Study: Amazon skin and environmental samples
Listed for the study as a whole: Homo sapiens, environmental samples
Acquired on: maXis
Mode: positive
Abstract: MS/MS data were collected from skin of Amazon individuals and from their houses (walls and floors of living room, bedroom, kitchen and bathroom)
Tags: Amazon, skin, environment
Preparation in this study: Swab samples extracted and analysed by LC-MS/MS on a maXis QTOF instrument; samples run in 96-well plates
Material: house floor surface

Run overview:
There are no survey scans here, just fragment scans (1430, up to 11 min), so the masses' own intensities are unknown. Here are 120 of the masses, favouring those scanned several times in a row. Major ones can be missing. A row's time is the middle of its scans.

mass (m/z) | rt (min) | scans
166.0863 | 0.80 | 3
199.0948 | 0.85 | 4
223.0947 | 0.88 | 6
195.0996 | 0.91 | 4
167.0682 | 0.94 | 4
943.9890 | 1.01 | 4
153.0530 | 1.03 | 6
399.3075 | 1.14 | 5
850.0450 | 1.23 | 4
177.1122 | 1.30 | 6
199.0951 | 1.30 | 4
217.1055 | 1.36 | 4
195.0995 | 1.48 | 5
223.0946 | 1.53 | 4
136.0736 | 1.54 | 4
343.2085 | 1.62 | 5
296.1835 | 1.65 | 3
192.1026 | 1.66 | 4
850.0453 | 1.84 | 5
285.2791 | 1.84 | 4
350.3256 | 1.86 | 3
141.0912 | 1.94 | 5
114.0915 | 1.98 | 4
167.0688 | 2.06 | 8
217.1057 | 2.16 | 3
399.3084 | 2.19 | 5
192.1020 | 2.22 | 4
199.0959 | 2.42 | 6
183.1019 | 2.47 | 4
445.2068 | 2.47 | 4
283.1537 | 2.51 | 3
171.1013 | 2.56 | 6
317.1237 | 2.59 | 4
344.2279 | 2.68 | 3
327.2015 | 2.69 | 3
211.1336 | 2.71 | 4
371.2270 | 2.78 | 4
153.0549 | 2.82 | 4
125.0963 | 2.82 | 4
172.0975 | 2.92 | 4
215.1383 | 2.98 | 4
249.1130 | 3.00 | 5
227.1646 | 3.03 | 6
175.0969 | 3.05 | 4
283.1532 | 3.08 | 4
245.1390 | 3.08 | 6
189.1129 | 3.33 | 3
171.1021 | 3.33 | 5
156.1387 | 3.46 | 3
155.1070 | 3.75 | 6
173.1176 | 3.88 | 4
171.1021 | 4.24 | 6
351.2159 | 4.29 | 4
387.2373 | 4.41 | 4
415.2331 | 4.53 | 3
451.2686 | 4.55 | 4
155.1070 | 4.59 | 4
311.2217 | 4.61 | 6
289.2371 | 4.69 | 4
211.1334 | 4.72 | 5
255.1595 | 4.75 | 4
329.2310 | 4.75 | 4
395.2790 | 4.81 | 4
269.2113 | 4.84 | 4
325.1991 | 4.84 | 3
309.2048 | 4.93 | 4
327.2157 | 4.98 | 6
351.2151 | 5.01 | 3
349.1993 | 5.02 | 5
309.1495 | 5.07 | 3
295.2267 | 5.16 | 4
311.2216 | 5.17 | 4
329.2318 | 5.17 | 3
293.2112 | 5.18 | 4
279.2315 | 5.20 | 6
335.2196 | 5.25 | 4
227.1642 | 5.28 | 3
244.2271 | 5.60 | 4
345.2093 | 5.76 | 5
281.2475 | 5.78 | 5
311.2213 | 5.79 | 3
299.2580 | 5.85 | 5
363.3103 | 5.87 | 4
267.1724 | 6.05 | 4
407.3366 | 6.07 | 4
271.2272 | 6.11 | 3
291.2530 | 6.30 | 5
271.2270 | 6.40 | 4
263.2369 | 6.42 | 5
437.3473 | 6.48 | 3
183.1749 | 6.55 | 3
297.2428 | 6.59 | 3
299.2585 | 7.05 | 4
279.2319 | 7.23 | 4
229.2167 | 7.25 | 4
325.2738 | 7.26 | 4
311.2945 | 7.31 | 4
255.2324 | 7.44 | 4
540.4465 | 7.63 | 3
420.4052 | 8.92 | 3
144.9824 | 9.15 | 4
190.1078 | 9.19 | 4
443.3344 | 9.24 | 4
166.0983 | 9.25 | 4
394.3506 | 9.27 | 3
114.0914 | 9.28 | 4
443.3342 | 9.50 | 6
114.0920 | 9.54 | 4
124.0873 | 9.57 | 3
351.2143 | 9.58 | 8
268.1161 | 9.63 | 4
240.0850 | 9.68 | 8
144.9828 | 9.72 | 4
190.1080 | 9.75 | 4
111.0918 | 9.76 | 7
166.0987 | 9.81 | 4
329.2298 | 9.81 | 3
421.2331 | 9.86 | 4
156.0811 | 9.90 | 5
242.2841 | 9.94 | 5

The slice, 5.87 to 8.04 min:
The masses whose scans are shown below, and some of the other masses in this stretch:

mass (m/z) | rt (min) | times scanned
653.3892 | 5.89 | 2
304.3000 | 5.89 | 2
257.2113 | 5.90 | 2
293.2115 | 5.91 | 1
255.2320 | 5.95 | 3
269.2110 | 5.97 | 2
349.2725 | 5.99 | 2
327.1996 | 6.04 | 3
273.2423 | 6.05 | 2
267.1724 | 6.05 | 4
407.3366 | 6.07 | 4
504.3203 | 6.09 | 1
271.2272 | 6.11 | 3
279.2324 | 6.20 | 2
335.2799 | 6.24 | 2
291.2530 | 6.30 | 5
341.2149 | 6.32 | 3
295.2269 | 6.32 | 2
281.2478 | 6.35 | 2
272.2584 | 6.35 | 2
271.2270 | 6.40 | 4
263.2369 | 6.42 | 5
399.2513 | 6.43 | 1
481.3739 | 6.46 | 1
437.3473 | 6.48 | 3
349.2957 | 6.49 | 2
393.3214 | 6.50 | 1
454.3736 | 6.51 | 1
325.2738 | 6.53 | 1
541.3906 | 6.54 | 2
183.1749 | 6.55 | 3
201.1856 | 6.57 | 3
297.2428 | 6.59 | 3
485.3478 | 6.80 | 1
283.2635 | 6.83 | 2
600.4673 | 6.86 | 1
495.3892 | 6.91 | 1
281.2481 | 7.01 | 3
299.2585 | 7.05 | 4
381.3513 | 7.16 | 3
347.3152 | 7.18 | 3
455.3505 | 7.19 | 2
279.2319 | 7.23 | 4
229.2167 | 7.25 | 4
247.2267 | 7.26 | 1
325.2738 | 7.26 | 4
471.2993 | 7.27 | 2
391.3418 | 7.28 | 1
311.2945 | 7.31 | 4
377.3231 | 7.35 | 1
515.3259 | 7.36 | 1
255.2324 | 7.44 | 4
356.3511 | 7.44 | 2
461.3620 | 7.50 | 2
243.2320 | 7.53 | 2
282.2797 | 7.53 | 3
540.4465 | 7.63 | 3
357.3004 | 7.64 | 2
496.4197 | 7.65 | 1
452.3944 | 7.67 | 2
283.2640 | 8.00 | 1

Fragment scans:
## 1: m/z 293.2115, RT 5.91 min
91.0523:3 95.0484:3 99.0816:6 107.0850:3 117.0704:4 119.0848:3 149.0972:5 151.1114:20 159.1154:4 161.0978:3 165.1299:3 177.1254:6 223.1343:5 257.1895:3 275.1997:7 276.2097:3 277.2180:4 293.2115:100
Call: The ion is C18H29O3+. (p = 1.00)

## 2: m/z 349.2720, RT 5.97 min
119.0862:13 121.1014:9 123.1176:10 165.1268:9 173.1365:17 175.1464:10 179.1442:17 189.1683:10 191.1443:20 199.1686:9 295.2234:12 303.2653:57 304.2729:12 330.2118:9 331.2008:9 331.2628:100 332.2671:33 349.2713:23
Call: Precursor loses CH2O2 to 303.2653. The ion is C22H37O3+. This scan alone may not settle the call.

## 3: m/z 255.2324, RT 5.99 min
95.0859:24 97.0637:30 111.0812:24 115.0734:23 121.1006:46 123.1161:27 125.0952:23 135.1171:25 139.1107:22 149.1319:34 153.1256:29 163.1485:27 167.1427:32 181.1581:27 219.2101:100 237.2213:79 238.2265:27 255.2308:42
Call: The ion is C16H31O2+. (p = 1.00)

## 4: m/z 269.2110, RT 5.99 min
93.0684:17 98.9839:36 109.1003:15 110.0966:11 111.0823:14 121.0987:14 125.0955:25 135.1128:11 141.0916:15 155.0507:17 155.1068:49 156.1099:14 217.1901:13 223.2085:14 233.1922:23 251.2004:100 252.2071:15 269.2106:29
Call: The ion is C16H29O3+. (p = 0.96)

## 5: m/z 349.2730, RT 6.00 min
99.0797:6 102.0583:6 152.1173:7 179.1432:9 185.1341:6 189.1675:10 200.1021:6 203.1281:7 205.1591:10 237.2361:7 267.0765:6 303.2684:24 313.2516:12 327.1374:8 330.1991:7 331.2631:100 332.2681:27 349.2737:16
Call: The ion is C22H37O3+. (p = 0.96)

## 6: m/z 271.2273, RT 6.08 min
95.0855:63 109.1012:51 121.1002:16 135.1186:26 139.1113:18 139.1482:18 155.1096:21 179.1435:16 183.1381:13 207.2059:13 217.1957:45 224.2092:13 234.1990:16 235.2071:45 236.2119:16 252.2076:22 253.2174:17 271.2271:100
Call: The ion is C16H31O3+. (p = 0.96)

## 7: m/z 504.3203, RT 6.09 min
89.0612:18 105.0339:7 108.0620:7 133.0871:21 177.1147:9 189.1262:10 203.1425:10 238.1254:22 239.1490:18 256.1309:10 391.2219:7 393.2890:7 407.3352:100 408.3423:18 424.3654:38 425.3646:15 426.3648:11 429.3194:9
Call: Best ion formula, uncertain: C22H50NO9S+. This scan alone may not settle the call. (p = 0.63)

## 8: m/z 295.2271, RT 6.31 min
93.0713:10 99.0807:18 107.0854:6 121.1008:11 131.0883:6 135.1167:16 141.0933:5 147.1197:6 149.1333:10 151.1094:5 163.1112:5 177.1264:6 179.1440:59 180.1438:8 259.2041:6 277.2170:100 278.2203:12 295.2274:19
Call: Level 3: C18H30O3 | [M+H]+ | FA 18:3;O or isomer.

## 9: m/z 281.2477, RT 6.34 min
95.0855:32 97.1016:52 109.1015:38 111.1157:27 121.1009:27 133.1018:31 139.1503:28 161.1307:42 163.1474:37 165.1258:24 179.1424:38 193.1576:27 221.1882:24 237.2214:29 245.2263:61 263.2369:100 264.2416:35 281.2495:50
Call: The ion is C18H33O2+. (p = 1.00)

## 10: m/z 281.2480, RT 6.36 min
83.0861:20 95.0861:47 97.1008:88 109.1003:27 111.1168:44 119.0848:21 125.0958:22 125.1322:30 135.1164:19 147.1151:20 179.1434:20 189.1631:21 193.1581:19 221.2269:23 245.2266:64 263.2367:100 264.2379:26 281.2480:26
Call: Ion C18H33O2+, likely [M+H]+ of C18H32O2; structure open. (p = 0.81)

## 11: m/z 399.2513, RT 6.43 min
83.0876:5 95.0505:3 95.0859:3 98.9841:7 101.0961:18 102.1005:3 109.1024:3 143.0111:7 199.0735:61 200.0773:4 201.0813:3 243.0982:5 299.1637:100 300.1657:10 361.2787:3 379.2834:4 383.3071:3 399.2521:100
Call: Level 3: C18H39O7P | [M+H]+ | Tri(butoxyethyl)phosphate or isomer | CCCCOCCOP(=O)(OCCOCCCC)OCCOCCCC

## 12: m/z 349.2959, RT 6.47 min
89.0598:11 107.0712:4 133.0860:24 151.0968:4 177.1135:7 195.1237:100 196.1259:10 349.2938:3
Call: Ion C19H41O5+, likely [M+H]+ of C19H40O5; structure open. (p = 0.98). Class: Organooxygen compounds.
Chance of each structure for C19H40O5 [M+H]+: 2-[2-[2-(2-undecoxyethoxy)ethoxy]ethoxy]ethanol, CCCCCCCCCCCOCCOCCOCCOCCO (0.07); 2-[2-[2-(2-undecan-2-yloxyethoxy)ethoxy]ethoxy]ethanol, CCCCCCCCCC(C)OCCOCCOCCOCCO (0.06); something else (0.87)

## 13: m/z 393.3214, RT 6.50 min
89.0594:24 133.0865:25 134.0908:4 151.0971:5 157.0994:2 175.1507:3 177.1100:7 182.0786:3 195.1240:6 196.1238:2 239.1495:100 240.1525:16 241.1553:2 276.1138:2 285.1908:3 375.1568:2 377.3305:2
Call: Ion C21H45O6+, likely [M+H]+ of C21H44O6; structure open. (p = 0.96).
Chance of each structure for C21H44O6 [M+H]+: 2-[2-[2-[2-(2-undecoxyethoxy)ethoxy]ethoxy]ethoxy]ethanol, CCCCCCCCCCCOCCOCCOCCOCCOCCO (0.18); CCCCCCCCCC(C)OCCOCCOCCOCCOCCO (0.12); something else (0.70)

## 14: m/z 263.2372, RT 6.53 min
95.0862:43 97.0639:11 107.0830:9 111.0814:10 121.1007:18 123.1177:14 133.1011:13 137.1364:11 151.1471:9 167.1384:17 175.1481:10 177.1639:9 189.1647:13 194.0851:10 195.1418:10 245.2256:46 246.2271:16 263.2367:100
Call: The ion is C18H31O+. (p = 1.00)

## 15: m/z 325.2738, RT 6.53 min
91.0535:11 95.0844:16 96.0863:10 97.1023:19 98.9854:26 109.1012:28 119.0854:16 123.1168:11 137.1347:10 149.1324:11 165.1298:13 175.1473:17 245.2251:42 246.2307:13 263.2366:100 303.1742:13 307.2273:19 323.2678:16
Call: The ion is C20H37O3+. (p = 0.96).
Chance of each structure for C20H36O3 [M+H]+: methoxymethyl (9Z,12Z)-octadeca-9,12-dienoate, CCCCCC=CCC=CCCCCCCCC(=O)OCOC (0.13); ethyl (9Z,12Z)-octadeca-9,12-dieneperoxoate, CCCCCC=CCC=CCCCCCCCC(=O)OOCC (0.11); something else (0.76)

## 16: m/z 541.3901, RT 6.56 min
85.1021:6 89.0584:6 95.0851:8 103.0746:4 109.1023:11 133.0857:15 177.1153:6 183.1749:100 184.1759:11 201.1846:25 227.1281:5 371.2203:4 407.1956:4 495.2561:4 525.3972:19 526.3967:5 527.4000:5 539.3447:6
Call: Low-mass fragments fit 95.0851 C7H11+, 85.1021 C6H13+. Ranked ion formulas (unconfirmed): C34H53O5+ 0.55. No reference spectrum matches.

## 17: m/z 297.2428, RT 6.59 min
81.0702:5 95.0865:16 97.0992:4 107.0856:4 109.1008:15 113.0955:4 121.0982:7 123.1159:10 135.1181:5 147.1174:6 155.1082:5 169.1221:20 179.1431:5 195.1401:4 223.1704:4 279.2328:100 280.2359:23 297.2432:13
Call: The ion is C18H33O3+. (p = 1.00)

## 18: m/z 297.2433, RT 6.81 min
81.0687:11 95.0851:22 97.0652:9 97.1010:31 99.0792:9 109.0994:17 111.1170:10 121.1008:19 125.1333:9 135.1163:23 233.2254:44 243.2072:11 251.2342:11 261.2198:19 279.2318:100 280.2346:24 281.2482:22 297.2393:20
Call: The ion is C18H33O3+. (p = 1.00)

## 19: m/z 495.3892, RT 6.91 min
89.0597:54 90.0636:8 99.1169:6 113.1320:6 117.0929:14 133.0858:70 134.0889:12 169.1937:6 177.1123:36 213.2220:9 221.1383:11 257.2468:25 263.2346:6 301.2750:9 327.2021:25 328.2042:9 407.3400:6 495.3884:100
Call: Ion C26H55O8+, likely [M+H]+ of C26H54O8; structure open. (p = 0.94).
Chance of each structure for C26H54O8 [M+H]+: Dodecylheptaglycol, CCCCCCCCCCCCOCCOCCOCCOCCOCCOCCOCCO (0.48); something else (0.52)

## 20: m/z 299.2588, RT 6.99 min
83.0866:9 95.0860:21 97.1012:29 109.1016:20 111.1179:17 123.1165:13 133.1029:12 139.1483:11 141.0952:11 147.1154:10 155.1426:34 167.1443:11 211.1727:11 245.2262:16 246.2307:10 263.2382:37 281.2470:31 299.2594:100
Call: The ion is C18H35O3+. (p = 1.00)

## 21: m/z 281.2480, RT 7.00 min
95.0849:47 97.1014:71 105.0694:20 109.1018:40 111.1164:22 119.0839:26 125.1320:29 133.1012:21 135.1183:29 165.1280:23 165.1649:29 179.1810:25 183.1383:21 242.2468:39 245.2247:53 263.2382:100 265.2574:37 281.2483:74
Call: The ion is C18H33O2+. (p = 1.00)

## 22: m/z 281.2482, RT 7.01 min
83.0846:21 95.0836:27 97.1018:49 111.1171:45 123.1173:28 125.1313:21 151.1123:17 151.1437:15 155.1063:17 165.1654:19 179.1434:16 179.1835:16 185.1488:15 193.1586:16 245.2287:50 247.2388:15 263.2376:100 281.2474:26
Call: The ion is C18H33O2+. (p = 1.00) Class: Fatty Acyls.

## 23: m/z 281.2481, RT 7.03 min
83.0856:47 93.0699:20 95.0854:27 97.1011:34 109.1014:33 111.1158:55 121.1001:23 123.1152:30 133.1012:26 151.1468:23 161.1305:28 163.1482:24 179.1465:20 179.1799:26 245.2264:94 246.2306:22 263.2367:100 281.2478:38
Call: The ion is C18H33O2+. (p = 1.00)

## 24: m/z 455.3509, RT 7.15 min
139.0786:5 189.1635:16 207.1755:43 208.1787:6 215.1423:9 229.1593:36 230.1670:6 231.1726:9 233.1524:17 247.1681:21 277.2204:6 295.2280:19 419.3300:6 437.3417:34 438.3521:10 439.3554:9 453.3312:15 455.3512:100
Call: Best ion formula, uncertain: C30H47O3+. (p = 0.81)

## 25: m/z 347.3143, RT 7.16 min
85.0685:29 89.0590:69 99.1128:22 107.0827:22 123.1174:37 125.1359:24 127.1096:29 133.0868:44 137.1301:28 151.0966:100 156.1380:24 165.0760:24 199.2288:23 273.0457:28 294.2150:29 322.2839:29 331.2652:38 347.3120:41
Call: The ion is C20H43O4+. This scan alone may not settle the call. Some main peaks are unassigned, so the spectrum may be mixed.

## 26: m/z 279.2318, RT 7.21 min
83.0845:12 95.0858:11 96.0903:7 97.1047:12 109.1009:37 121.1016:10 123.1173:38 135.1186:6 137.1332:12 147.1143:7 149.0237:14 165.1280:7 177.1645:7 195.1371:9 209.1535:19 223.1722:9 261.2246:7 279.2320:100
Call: The ion is C18H31O2+. (p = 1.00)

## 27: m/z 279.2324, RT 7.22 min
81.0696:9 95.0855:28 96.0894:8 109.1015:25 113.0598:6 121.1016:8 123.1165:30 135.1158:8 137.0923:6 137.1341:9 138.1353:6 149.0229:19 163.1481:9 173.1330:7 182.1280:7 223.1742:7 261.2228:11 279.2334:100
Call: The ion is C18H31O2+. (p = 1.00)

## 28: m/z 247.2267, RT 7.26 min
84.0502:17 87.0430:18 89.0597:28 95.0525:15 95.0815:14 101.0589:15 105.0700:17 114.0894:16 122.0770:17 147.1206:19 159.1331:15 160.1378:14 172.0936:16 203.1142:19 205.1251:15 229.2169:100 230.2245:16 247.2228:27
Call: Precursor loses H2O to 229.2169. Best ion formula, uncertain: C14H31O3+. Some main peaks are unassigned, so the spectrum may be mixed.

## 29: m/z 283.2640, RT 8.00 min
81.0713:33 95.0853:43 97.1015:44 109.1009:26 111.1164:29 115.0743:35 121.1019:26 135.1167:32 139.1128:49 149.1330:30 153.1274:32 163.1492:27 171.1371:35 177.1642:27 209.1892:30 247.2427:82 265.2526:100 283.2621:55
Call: The ion is C18H35O2+. (p = 1.00)

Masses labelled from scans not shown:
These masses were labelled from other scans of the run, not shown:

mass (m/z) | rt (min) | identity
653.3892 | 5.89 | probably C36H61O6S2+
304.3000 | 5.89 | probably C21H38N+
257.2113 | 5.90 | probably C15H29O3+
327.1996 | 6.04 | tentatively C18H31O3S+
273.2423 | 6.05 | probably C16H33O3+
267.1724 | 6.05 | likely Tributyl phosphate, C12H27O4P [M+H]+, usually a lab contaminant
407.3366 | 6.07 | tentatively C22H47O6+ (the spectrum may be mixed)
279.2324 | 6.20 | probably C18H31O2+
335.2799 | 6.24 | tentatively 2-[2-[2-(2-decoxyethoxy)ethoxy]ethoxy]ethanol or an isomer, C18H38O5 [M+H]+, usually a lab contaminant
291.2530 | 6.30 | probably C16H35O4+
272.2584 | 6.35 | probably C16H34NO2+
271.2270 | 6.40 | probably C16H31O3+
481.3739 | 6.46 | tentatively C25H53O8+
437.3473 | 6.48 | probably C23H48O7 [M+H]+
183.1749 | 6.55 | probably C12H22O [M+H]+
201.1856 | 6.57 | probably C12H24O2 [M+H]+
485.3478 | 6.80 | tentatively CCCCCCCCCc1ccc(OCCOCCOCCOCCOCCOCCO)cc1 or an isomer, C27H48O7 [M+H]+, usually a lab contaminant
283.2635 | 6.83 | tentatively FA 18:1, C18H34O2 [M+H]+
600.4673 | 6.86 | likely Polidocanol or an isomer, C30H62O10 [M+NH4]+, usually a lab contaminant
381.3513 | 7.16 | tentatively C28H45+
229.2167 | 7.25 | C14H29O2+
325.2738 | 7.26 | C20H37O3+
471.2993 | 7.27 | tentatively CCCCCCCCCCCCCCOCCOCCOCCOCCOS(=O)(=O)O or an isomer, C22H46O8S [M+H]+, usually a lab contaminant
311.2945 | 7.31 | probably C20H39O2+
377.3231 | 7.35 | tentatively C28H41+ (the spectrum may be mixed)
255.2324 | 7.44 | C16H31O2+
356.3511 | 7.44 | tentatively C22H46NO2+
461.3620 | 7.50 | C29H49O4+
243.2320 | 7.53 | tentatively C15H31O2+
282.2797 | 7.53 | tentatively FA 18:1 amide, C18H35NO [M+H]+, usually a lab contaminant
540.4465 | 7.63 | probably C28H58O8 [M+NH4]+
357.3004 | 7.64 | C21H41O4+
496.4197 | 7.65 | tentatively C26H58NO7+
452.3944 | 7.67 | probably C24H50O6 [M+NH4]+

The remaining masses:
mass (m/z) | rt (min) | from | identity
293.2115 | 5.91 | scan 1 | C18H29O3+
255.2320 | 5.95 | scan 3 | C16H31O2+
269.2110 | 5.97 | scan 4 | C16H29O3+
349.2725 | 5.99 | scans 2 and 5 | probably C22H37O3+
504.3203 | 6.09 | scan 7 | tentatively C22H50NO9S+
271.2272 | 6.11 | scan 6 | C16H31O3+
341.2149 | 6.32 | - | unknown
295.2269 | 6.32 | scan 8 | tentatively FA 18:3;O or an isomer, C18H30O3 [M+H]+
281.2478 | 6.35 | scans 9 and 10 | probably C18H32O2 [M+H]+
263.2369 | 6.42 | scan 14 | C18H31O+
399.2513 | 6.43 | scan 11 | tentatively Tri(butoxyethyl)phosphate or an isomer, C18H39O7P [M+H]+, usually a lab contaminant
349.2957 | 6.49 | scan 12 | probably C19H40O5 [M+H]+
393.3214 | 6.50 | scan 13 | probably C21H44O6 [M+H]+
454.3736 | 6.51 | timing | probably [M+NH4]+ of the molecule that gives 437.3473 (C23H48O7)
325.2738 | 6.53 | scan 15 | C20H37O3+
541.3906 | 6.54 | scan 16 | unknown
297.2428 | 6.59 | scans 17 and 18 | C18H33O3+
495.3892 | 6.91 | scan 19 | probably C26H54O8 [M+H]+
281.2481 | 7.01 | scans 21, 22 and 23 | C18H33O2+
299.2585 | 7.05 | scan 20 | C18H35O3+
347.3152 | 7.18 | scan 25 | probably C20H43O4+ (the spectrum may be mixed)
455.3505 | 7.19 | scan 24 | tentatively C30H47O3+
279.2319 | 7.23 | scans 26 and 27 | C18H31O2+
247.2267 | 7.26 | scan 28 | tentatively C14H31O3+ (the spectrum may be mixed)
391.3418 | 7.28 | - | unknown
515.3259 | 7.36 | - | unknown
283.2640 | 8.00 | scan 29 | C18H35O2+

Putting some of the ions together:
- At 6.48 min, 2 masses probably come from one molecule, C23H48O7: 437.3473 [M+H]+ and 454.3736 [M+NH4]+.